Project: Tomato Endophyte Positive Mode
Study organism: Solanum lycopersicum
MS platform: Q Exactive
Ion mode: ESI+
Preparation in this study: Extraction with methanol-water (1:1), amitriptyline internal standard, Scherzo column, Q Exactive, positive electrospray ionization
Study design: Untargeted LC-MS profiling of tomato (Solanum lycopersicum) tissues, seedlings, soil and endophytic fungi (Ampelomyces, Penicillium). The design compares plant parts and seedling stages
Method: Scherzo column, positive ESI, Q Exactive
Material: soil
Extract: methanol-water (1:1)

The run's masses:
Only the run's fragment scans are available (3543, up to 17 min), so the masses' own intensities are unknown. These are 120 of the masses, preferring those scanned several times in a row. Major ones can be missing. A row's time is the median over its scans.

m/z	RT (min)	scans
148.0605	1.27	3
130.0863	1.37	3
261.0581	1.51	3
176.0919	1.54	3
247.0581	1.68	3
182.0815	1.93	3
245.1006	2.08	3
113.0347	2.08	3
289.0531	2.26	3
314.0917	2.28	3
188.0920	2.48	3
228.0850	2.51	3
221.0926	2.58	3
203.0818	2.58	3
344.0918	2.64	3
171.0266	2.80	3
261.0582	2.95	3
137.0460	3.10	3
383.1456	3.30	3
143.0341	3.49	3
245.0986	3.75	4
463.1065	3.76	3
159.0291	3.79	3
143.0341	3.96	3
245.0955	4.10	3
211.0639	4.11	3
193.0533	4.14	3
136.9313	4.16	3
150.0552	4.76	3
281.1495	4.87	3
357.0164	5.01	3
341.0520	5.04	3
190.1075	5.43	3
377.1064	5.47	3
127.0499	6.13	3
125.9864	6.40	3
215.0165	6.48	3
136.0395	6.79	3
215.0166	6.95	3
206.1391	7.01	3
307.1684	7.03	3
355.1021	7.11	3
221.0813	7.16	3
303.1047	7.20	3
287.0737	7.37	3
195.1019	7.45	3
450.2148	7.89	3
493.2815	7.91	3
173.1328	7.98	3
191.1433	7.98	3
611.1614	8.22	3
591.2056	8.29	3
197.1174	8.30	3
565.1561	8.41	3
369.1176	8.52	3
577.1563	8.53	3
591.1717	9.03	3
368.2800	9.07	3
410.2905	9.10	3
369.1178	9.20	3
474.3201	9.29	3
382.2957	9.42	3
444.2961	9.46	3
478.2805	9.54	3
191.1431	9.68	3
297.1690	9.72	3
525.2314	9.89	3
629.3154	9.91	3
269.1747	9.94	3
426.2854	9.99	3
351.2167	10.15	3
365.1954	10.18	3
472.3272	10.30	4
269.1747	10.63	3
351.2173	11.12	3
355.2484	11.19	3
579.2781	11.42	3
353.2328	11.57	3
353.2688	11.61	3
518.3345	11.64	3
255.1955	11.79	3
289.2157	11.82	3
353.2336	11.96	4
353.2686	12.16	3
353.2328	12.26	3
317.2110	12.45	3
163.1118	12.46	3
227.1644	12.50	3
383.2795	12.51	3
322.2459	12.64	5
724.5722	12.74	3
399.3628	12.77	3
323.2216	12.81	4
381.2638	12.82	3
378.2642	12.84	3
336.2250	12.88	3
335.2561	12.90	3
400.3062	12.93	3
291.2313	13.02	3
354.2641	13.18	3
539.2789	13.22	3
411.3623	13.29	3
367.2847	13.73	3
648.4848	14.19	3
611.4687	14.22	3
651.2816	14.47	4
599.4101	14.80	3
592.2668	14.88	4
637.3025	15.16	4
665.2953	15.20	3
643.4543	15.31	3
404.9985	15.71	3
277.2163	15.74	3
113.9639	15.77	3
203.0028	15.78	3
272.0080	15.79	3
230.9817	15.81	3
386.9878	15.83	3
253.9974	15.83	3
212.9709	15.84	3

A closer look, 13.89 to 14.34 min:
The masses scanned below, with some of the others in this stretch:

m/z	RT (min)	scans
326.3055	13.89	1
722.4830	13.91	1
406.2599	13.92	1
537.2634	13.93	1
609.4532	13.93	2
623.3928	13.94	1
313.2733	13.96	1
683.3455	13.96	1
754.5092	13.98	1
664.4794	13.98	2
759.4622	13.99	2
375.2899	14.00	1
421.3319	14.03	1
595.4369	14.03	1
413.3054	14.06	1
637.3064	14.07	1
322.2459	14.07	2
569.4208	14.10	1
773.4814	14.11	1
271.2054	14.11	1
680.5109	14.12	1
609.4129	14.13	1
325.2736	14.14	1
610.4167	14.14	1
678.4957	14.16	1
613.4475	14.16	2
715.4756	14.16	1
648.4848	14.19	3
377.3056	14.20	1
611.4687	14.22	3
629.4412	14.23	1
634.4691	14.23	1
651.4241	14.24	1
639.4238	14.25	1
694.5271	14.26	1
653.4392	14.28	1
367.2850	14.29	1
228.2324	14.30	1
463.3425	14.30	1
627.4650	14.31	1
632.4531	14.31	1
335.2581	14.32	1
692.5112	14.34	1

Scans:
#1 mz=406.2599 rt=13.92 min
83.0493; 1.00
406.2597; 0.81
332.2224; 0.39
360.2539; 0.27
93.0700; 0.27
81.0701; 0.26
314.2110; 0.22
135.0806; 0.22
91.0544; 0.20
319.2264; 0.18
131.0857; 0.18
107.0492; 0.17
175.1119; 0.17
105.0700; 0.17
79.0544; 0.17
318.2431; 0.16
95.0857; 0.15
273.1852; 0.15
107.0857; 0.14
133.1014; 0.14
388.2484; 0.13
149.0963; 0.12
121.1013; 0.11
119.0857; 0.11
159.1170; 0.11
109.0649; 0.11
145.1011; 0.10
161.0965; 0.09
Ion formula probably C23H36NO5+.
Peaks: m/z 79.0544 C6H7+; m/z 81.0701 C6H9+; m/z 83.0493 C5H7O+; m/z 91.0544 C7H7+; m/z 93.0700 C7H9+; m/z 95.0857 C7H11+; m/z 105.0700 C8H9+; m/z 107.0492 C7H7O+; m/z 107.0857 C8H11+; m/z 109.0649 C7H9O+; m/z 119.0857 C9H11+; m/z 121.1013 C9H13+; m/z 131.0857 C10H11+; m/z 133.1014 C10H13+; m/z 135.0806 C9H11O+; m/z 145.1011 C11H13+; m/z 149.0963 C10H13O+; m/z 159.1170 C12H15+; m/z 161.0965 C11H13O+; m/z 175.1119 C12H15O+; m/z 273.1852 C18H25O2+; m/z 314.2110 C20H28NO2+; m/z 318.2431 C20H32NO2+; m/z 319.2264 C20H31O3+; m/z 332.2224 C20H30NO3+; m/z 360.2539 C22H34NO3+; m/z 388.2484 C23H34NO4+; m/z 406.2597 C23H36NO5+ (precursor)

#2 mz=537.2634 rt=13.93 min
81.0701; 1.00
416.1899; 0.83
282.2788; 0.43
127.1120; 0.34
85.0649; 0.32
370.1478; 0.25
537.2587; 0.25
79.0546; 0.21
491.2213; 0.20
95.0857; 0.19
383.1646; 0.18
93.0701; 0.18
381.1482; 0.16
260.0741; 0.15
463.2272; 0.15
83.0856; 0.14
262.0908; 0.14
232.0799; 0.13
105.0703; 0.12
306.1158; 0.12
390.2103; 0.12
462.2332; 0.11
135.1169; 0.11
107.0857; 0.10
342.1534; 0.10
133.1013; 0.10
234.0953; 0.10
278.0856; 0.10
Ion formula probably C27H41N2O7S+.
Peaks: m/z 79.0546 C6H7+; m/z 81.0701 C6H9+; m/z 83.0856 C6H11+; m/z 85.0649 C5H9O+; m/z 93.0701 C7H9+; m/z 95.0857 C7H11+; m/z 105.0703 C8H9+; m/z 107.0857 C8H11+; m/z 127.1120 C8H15O+; m/z 133.1013 C10H13+; m/z 135.1169 C10H15+; m/z 232.0799 C13H14NOS+; m/z 234.0953 C13H16NOS+; m/z 260.0741 C14H14NO2S+; m/z 262.0908 C14H16NO2S+; m/z 278.0856 C14H16NO3S+; m/z 282.2788 C18H36NO+; m/z 306.1158 C16H20NO3S+; m/z 342.1534 C20H24NO2S+; m/z 381.1482 C18H25N2O5S+; m/z 383.1646 C18H27N2O5S+; m/z 390.2103 C22H32NO3S+; m/z 416.1899 C23H30NO4S+; m/z 462.2332 C25H36NO5S+; m/z 463.2272 C24H35N2O5S+; m/z 491.2213 C25H35N2O6S+; m/z 537.2587 C27H41N2O7S+ (precursor)

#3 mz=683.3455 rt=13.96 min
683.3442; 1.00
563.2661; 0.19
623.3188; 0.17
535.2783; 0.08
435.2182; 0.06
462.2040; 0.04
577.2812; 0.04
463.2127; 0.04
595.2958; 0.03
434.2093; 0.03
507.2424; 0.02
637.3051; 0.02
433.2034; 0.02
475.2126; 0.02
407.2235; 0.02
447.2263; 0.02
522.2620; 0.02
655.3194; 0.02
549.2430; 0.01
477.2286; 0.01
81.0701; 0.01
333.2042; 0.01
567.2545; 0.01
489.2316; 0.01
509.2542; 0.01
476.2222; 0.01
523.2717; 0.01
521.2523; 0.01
Losses from the precursor: C2H6O to 637.3051. Fragments with one fitting formula: 81.0701 C6H9+. No confident formula. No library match.

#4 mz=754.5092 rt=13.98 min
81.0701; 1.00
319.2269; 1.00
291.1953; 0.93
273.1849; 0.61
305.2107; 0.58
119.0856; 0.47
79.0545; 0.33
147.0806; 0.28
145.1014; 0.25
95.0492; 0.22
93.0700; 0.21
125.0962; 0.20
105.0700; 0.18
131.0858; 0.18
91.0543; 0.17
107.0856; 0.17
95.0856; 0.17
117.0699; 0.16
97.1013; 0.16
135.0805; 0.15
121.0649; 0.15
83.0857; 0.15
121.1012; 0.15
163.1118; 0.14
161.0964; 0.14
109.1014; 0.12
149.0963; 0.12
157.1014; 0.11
Formula candidates: C41H72NO11+, score 0.62. If C41H72NO11+: assigned ions: 319.2269 C20H31O3+, 305.2107 C19H29O3+, 291.1953 C18H27O3+, 273.1849 C18H25O2+, 163.1118 C11H15O+, 161.0964 C11H13O+, 157.1014 C12H13+, 149.0963 C10H13O+, 147.0806 C10H11O+, 145.1014 C11H13+, 135.0805 C9H11O+, 131.0858 C10H11+, 125.0962 C8H13O+, 121.1012 C9H13+, 121.0649 C8H9O+, 119.0856 C9H11+, 117.0699 C9H9+, 109.1014 C8H13+, 107.0856 C8H11+, 105.0700 C8H9+, 97.1013 C7H13+, 95.0856 C7H11+, 95.0492 C6H7O+, 93.0700 C7H9+, 91.0543 C7H7+, 83.0857 C6H11+, 81.0701 C6H9+, 79.0545 C6H7+. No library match.

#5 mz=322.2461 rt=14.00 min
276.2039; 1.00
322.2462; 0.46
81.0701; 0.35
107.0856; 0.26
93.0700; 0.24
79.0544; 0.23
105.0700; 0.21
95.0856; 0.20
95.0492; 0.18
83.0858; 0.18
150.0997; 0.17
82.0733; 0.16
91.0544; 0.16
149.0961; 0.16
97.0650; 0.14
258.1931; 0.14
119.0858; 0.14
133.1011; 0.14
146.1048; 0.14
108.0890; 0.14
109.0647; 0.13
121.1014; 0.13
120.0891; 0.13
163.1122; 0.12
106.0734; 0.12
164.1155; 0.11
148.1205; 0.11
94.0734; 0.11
Ion formula probably C20H33O3+. What was isolated is the M+1 isotope of that ion.

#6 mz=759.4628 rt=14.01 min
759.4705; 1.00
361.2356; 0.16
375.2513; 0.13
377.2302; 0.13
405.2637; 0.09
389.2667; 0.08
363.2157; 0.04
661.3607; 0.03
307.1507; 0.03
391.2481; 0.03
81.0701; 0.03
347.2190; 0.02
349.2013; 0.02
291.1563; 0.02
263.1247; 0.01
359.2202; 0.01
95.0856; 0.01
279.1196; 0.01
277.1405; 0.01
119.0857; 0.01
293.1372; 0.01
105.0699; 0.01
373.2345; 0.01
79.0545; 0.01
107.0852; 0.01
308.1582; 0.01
Fragments with one fitting formula: 119.0857 C9H11+, 107.0852 C8H11+, 105.0699 C8H9+, 95.0856 C7H11+, 81.0701 C6H9+, 79.0545 C6H7+. Formula candidates: C38H67N2O13+, score 0.10. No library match.

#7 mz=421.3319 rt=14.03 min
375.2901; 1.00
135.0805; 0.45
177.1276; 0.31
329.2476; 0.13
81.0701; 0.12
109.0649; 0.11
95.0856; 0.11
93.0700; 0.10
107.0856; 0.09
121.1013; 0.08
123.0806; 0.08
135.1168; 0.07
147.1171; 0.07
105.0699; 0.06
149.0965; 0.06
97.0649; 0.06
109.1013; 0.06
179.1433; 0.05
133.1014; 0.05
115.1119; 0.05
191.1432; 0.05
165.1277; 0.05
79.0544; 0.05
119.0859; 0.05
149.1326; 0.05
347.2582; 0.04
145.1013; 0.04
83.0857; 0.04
Ion formula probably C26H45O4+. This ion alone may not settle the call.
Peaks: m/z 79.0544 C6H7+; m/z 81.0701 C6H9+; m/z 83.0857 C6H11+; m/z 93.0700 C7H9+; m/z 95.0856 C7H11+; m/z 97.0649 C6H9O+; m/z 105.0699 C8H9+; m/z 107.0856 C8H11+; m/z 109.0649 C7H9O+; m/z 109.1013 C8H13+; m/z 115.1119 C7H15O+; m/z 119.0859 C9H11+; m/z 121.1013 C9H13+; m/z 123.0806 C8H11O+; m/z 133.1014 C10H13+; m/z 135.0805 C9H11O+; m/z 135.1168 C10H15+; m/z 145.1013 C11H13+; m/z 147.1171 C11H15+; m/z 149.0965 C10H13O+; m/z 149.1326 C11H17+; m/z 165.1277 C11H17O+; m/z 177.1276 C12H17O+; m/z 179.1433 C12H19O+; m/z 191.1432 C13H19O+; m/z 347.2582 C22H35O3+; m/z 375.2901 C24H39O3+

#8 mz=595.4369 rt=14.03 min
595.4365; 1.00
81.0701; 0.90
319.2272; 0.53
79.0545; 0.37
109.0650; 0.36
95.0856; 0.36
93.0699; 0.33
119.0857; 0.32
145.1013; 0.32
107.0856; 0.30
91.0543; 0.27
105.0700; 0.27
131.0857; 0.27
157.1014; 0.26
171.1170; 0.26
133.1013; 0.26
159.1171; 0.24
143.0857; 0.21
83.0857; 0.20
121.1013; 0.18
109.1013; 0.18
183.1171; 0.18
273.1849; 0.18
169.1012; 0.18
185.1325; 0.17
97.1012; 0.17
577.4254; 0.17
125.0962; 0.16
Losses from the precursor: H2O to 577.4254. Formula candidates: C38H59O5+, score 0.89. If C38H59O5+: assigned product ions: 577.4254 C38H57O4+, 319.2272 C20H31O3+, 273.1849 C18H25O2+, 185.1325 C14H17+, 183.1171 C14H15+, 171.1170 C13H15+, 169.1012 C13H13+, 159.1171 C12H15+, 157.1014 C12H13+, 145.1013 C11H13+, 143.0857 C11H11+, 133.1013 C10H13+, 131.0857 C10H11+, 125.0962 C8H13O+, 121.1013 C9H13+, 119.0857 C9H11+, 109.1013 C8H13+, 109.0650 C7H9O+, 107.0856 C8H11+, 105.0700 C8H9+, 97.1012 C7H13+, 95.0856 C7H11+, 93.0699 C7H9+, 91.0543 C7H7+, 83.0857 C6H11+, 81.0701 C6H9+, 79.0545 C6H7+. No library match.

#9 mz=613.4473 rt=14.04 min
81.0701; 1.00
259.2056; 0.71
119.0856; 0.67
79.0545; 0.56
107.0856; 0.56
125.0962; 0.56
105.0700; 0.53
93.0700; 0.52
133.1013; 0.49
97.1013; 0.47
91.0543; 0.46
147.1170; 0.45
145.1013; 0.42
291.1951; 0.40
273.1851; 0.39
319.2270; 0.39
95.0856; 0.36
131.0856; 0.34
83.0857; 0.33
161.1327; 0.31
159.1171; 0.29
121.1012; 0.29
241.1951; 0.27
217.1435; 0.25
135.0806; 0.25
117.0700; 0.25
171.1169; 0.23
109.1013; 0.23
Ion formula probably C38H61O6+.
Peaks: m/z 79.0545 C6H7+; m/z 81.0701 C6H9+; m/z 83.0857 C6H11+; m/z 91.0543 C7H7+; m/z 93.0700 C7H9+; m/z 95.0856 C7H11+; m/z 97.1013 C7H13+; m/z 105.0700 C8H9+; m/z 107.0856 C8H11+; m/z 109.1013 C8H13+; m/z 117.0700 C9H9+; m/z 119.0856 C9H11+; m/z 121.1012 C9H13+; m/z 125.0962 C8H13O+; m/z 131.0856 C10H11+; m/z 133.1013 C10H13+; m/z 135.0806 C9H11O+; m/z 145.1013 C11H13+; m/z 147.1170 C11H15+; m/z 159.1171 C12H15+; m/z 161.1327 C12H17+; m/z 171.1169 C13H15+; m/z 217.1435 C11H21O4+; m/z 241.1951 C18H25+; m/z 259.2056 C18H27O+; m/z 273.1851 C18H25O2+; m/z 291.1951 C18H27O3+; m/z 319.2270 C20H31O3+

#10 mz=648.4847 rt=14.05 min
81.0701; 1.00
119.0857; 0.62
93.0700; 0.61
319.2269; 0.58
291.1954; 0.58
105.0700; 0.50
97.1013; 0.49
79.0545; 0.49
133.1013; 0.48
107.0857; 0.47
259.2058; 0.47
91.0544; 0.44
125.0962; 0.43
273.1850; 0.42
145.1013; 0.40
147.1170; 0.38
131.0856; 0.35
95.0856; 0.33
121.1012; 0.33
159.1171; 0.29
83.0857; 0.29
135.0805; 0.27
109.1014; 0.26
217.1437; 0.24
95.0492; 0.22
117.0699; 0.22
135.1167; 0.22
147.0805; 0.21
Formula candidates: C38H66NO7+, score 0.78. If C38H66NO7+: peaks explained: 319.2269 C20H31O3+, 291.1954 C18H27O3+, 273.1850 C18H25O2+, 259.2058 C18H27O+, 217.1437 C11H21O4+, 159.1171 C12H15+, 147.1170 C11H15+, 147.0805 C10H11O+, 145.1013 C11H13+, 135.1167 C10H15+, 135.0805 C9H11O+, 133.1013 C10H13+, 131.0856 C10H11+, 125.0962 C8H13O+, 121.1012 C9H13+, 119.0857 C9H11+, 117.0699 C9H9+, 109.1014 C8H13+, 107.0857 C8H11+, 105.0700 C8H9+, 97.1013 C7H13+, 95.0856 C7H11+, 95.0492 C6H7O+, 93.0700 C7H9+, 91.0544 C7H7+, 83.0857 C6H11+, 81.0701 C6H9+, 79.0545 C6H7+. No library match.

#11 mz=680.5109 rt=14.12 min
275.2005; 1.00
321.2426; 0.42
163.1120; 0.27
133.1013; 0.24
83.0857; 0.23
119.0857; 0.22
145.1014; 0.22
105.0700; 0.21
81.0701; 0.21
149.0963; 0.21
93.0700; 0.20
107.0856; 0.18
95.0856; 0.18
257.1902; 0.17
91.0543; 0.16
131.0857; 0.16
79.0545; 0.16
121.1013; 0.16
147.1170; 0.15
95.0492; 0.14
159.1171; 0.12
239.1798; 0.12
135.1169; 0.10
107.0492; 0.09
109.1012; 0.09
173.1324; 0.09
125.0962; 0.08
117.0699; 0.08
Ion formula probably C39H70NO8+. This ion alone may not settle the call.
Peaks: m/z 79.0545 C6H7+; m/z 81.0701 C6H9+; m/z 83.0857 C6H11+; m/z 91.0543 C7H7+; m/z 93.0700 C7H9+; m/z 95.0492 C6H7O+; m/z 95.0856 C7H11+; m/z 105.0700 C8H9+; m/z 107.0492 C7H7O+; m/z 107.0856 C8H11+; m/z 109.1012 C8H13+; m/z 117.0699 C9H9+; m/z 119.0857 C9H11+; m/z 121.1013 C9H13+; m/z 125.0962 C8H13O+; m/z 131.0857 C10H11+; m/z 133.1013 C10H13+; m/z 135.1169 C10H15+; m/z 145.1014 C11H13+; m/z 147.1170 C11H15+; m/z 149.0963 C10H13O+; m/z 159.1171 C12H15+; m/z 163.1120 C11H15O+; m/z 173.1324 C13H17+; m/z 239.1798 C18H23+; m/z 257.1902 C18H25O+; m/z 275.2005 C18H27O2+; m/z 321.2426 C20H33O3+

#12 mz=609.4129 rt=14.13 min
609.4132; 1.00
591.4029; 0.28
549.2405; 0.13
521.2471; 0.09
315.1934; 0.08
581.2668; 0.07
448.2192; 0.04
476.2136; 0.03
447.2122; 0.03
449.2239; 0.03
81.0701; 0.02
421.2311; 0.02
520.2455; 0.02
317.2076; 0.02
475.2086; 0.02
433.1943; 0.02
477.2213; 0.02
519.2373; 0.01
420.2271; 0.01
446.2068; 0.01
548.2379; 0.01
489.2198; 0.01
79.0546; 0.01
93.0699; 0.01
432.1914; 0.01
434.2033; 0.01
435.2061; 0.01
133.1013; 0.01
Ion C36H58NaO6+, likely [M+Na]+ of C36H58O6; structure open.

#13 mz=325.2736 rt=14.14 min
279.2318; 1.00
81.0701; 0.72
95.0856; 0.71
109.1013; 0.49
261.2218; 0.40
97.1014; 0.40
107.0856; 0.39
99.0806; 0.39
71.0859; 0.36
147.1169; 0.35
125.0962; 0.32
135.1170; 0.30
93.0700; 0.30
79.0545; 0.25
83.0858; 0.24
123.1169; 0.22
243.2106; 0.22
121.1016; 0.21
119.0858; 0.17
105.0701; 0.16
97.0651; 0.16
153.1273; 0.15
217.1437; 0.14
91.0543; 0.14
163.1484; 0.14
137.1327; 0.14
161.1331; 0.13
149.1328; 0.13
Ion C20H37O3+, likely [M+H]+ of C20H36O3; structure open.
Peaks: m/z 71.0859 C5H11+; m/z 79.0545 C6H7+; m/z 81.0701 C6H9+; m/z 83.0858 C6H11+; m/z 91.0543 C7H7+; m/z 93.0700 C7H9+; m/z 95.0856 C7H11+; m/z 97.0651 C6H9O+; m/z 97.1014 C7H13+; m/z 99.0806 C6H11O+; m/z 105.0701 C8H9+; m/z 107.0856 C8H11+; m/z 109.1013 C8H13+; m/z 119.0858 C9H11+; m/z 121.1016 C9H13+; m/z 123.1169 C9H15+; m/z 125.0962 C8H13O+; m/z 135.1170 C10H15+; m/z 137.1327 C10H17+; m/z 147.1169 C11H15+; m/z 149.1328 C11H17+; m/z 153.1273 C10H17O+; m/z 161.1331 C12H17+; m/z 163.1484 C12H19+; m/z 243.2106 C18H27+; m/z 261.2218 C18H29O+; m/z 279.2318 C18H31O2+

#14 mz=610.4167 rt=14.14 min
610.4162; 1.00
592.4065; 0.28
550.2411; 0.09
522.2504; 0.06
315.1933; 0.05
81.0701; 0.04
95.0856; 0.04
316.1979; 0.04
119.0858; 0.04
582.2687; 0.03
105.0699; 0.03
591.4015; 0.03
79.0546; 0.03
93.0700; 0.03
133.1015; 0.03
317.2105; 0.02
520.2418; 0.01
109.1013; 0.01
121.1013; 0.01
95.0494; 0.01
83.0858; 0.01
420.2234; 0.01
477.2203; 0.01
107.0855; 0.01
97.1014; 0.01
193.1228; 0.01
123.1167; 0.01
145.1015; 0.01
Ion formula probably C36H58NaO6+. What was isolated is the M+1 isotope of that ion.

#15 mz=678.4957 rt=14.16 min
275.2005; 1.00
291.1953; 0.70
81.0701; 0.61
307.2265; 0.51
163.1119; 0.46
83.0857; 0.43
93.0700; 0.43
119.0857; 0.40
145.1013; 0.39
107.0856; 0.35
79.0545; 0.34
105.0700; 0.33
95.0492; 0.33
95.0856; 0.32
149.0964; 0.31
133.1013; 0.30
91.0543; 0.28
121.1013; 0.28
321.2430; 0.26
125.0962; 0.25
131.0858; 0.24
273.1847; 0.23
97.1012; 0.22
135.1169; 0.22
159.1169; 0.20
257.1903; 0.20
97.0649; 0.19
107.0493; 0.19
Formula candidates: C39H68NO8+, score 0.70. If C39H68NO8+: fragments: 321.2430 C20H33O3+, 307.2265 C19H31O3+, 291.1953 C18H27O3+, 275.2005 C18H27O2+, 273.1847 C18H25O2+, 257.1903 C18H25O+, 163.1119 C11H15O+, 159.1169 C12H15+, 149.0964 C10H13O+, 145.1013 C11H13+, 135.1169 C10H15+, 133.1013 C10H13+, 131.0858 C10H11+, 125.0962 C8H13O+, 121.1013 C9H13+, 119.0857 C9H11+, 107.0856 C8H11+, 107.0493 C7H7O+, 105.0700 C8H9+, 97.1012 C7H13+, 97.0649 C6H9O+, 95.0856 C7H11+, 95.0492 C6H7O+, 93.0700 C7H9+, 91.0543 C7H7+, 83.0857 C6H11+, 81.0701 C6H9+, 79.0545 C6H7+. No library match.

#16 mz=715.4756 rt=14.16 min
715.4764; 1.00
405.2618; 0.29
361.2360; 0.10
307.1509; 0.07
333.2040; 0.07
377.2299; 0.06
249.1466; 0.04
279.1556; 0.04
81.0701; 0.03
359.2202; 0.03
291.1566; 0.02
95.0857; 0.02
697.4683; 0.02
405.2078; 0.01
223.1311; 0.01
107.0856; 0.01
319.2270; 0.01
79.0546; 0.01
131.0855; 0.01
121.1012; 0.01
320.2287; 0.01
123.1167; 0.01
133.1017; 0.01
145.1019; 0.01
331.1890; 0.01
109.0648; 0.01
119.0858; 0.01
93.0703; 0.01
Ion formula probably C40H68NaO9+.
Peaks: m/z 81.0701 C6H9+; m/z 95.0857 C7H11+; m/z 249.1466 C13H22NaO3+; m/z 279.1556 C14H24NaO4+; m/z 291.1566 C15H24NaO4+; m/z 307.1509 C15H24NaO5+; m/z 333.2040 C18H30NaO4+; m/z 359.2202 C20H32NaO4+; m/z 377.2299 C20H34NaO5+; m/z 405.2618 C22H38NaO5+; m/z 697.4683 C40H66NaO8+; m/z 715.4764 C40H68NaO9+ (precursor)

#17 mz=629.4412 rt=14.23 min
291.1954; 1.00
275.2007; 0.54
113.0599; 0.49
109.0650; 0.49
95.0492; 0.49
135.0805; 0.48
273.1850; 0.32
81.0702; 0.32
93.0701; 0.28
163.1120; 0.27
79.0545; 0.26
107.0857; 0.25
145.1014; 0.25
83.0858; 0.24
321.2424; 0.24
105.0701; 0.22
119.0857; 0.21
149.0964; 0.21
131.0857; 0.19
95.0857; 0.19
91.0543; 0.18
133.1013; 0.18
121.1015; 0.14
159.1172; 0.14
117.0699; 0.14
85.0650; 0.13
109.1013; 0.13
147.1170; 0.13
Formula candidates: C38H61O7+, score 0.83. The first would be C38H60O7 as [M+H]+. If C38H61O7+: peaks explained: 321.2424 C20H33O3+, 291.1954 C18H27O3+, 275.2007 C18H27O2+, 273.1850 C18H25O2+, 163.1120 C11H15O+, 159.1172 C12H15+, 149.0964 C10H13O+, 147.1170 C11H15+, 145.1014 C11H13+, 135.0805 C9H11O+, 133.1013 C10H13+, 131.0857 C10H11+, 121.1015 C9H13+, 119.0857 C9H11+, 117.0699 C9H9+, 113.0599 C6H9O2+, 109.1013 C8H13+, 109.0650 C7H9O+, 107.0857 C8H11+, 105.0701 C8H9+, 95.0857 C7H11+, 95.0492 C6H7O+, 93.0701 C7H9+, 91.0543 C7H7+, 85.0650 C5H9O+, 83.0858 C6H11+, 81.0702 C6H9+, 79.0545 C6H7+. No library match.

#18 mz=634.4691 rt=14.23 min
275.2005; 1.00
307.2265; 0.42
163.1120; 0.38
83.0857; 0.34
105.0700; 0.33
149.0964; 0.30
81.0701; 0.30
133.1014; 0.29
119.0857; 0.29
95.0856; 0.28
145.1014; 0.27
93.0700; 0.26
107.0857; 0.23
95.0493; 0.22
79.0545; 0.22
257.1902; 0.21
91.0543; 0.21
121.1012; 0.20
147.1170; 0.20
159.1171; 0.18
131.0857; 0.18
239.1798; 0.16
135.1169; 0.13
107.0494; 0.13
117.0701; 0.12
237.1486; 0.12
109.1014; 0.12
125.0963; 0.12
Ion formula probably C37H64NO7+.
Peaks: m/z 79.0545 C6H7+; m/z 81.0701 C6H9+; m/z 83.0857 C6H11+; m/z 91.0543 C7H7+; m/z 93.0700 C7H9+; m/z 95.0493 C6H7O+; m/z 95.0856 C7H11+; m/z 105.0700 C8H9+; m/z 107.0494 C7H7O+; m/z 107.0857 C8H11+; m/z 109.1014 C8H13+; m/z 117.0701 C9H9+; m/z 119.0857 C9H11+; m/z 121.1012 C9H13+; m/z 125.0963 C8H13O+; m/z 131.0857 C10H11+; m/z 133.1014 C10H13+; m/z 135.1169 C10H15+; m/z 145.1014 C11H13+; m/z 147.1170 C11H15+; m/z 149.0964 C10H13O+; m/z 159.1171 C12H15+; m/z 163.1120 C11H15O+; m/z 237.1486 C14H21O3+; m/z 239.1798 C18H23+; m/z 257.1902 C18H25O+; m/z 275.2005 C18H27O2+; m/z 307.2265 C19H31O3+

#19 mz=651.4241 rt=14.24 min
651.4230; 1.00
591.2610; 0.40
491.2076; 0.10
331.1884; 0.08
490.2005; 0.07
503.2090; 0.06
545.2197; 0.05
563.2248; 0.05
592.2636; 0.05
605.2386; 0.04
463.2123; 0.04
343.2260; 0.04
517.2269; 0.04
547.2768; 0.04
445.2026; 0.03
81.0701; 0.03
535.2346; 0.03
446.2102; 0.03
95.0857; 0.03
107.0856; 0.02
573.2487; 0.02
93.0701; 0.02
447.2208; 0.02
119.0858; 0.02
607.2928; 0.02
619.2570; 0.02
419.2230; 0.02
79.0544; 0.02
Fragments with one fitting formula: 107.0856 C8H11+, 95.0857 C7H11+, 93.0701 C7H9+, 81.0701 C6H9+. No confident formula. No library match.

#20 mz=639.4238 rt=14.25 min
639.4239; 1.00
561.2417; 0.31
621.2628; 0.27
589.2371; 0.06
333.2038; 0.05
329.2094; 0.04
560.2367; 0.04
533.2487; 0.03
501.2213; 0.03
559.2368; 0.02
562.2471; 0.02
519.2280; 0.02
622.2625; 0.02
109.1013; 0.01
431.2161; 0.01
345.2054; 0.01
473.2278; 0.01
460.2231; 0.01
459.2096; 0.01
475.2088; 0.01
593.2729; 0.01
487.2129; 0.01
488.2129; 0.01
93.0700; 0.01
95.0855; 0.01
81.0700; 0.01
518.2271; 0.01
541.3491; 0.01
Ion formula probably C37H60NaO7+. This ion alone may not settle the call.

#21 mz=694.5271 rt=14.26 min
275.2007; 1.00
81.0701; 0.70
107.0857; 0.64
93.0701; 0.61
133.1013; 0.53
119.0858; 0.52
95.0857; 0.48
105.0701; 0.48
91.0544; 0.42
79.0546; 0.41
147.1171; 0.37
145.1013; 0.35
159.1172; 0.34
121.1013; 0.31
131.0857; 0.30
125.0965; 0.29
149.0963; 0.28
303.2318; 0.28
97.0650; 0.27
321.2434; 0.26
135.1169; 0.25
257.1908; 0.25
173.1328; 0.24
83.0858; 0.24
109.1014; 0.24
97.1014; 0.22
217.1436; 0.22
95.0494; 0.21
Ion formula probably C40H72NO8+. This scan alone may not settle the call.
Peaks: m/z 79.0546 C6H7+; m/z 81.0701 C6H9+; m/z 83.0858 C6H11+; m/z 91.0544 C7H7+; m/z 93.0701 C7H9+; m/z 95.0494 C6H7O+; m/z 95.0857 C7H11+; m/z 97.0650 C6H9O+; m/z 97.1014 C7H13+; m/z 105.0701 C8H9+; m/z 107.0857 C8H11+; m/z 109.1014 C8H13+; m/z 119.0858 C9H11+; m/z 121.1013 C9H13+; m/z 125.0965 C8H13O+; m/z 131.0857 C10H11+; m/z 133.1013 C10H13+; m/z 135.1169 C10H15+; m/z 145.1013 C11H13+; m/z 147.1171 C11H15+; m/z 149.0963 C10H13O+; m/z 159.1172 C12H15+; m/z 173.1328 C13H17+; m/z 217.1436 C11H21O4+; m/z 257.1908 C18H25O+; m/z 275.2007 C18H27O2+; m/z 303.2318 C20H31O2+; m/z 321.2434 C20H33O3+

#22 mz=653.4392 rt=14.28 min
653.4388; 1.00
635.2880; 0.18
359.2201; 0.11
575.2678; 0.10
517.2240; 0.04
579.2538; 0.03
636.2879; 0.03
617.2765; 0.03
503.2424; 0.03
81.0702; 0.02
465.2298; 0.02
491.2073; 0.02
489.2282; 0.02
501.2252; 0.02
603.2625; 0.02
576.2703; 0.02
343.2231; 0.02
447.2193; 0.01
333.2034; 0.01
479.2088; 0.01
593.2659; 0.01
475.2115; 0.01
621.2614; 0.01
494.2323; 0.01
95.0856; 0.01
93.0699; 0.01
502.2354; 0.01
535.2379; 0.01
Fragments with one fitting formula: 95.0856 C7H11+, 93.0699 C7H9+, 81.0702 C6H9+. No confident formula. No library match.

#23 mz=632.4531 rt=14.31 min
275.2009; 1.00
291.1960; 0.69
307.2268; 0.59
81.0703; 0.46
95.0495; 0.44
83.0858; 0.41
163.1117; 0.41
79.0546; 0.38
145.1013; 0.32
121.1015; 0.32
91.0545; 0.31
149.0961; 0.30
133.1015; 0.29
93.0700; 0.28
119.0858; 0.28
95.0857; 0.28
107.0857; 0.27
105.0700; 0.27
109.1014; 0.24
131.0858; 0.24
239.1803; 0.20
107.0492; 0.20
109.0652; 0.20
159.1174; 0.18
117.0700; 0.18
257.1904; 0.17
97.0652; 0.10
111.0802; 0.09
Formula candidates: C37H62NO7+, score 0.82. If C37H62NO7+: fragment formulas: 307.2268 C19H31O3+, 291.1960 C18H27O3+, 275.2009 C18H27O2+, 257.1904 C18H25O+, 239.1803 C18H23+, 163.1117 C11H15O+, 159.1174 C12H15+, 149.0961 C10H13O+, 145.1013 C11H13+, 133.1015 C10H13+, 131.0858 C10H11+, 121.1015 C9H13+, 119.0858 C9H11+, 117.0700 C9H9+, 111.0802 C7H11O+, 109.1014 C8H13+, 109.0652 C7H9O+, 107.0857 C8H11+, 107.0492 C7H7O+, 105.0700 C8H9+, 97.0652 C6H9O+, 95.0857 C7H11+, 95.0495 C6H7O+, 93.0700 C7H9+, 91.0545 C7H7+, 83.0858 C6H11+, 81.0703 C6H9+, 79.0546 C6H7+. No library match.

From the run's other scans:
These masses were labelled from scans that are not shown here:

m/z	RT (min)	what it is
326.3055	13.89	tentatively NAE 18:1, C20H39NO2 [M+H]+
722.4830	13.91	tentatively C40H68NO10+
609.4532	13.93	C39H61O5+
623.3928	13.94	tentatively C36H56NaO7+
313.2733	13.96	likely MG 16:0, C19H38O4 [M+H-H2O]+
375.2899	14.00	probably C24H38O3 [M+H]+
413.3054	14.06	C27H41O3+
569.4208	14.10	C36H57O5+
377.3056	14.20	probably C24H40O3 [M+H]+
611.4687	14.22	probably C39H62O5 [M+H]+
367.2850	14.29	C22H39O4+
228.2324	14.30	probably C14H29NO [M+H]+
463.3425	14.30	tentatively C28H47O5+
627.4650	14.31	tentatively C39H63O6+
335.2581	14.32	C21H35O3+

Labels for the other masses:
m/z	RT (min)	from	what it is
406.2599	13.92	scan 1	tentatively C23H36NO5+
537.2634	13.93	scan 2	tentatively C27H41N2O7S+
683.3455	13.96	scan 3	unknown
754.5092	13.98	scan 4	unknown
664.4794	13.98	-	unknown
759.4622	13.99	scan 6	unknown
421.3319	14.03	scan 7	tentatively C26H45O4+
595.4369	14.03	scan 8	unknown
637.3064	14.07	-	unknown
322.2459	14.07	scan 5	perhaps an isotope peak of C20H33O3+
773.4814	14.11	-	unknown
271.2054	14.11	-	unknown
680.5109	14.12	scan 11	tentatively C39H70NO8+
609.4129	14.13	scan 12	probably C36H58O6 [M+Na]+
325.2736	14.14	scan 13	probably C20H36O3 [M+H]+
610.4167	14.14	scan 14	perhaps an isotope peak of C36H58NaO6+
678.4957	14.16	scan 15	unknown
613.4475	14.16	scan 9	tentatively C38H61O6+
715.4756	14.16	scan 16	tentatively C40H68NaO9+
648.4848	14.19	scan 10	unknown
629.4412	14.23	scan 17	unknown
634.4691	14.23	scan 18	tentatively C37H64NO7+
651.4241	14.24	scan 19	unknown
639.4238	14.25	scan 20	tentatively C37H60NaO7+
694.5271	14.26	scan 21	tentatively C40H72NO8+
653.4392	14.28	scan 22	unknown
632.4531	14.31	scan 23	unknown
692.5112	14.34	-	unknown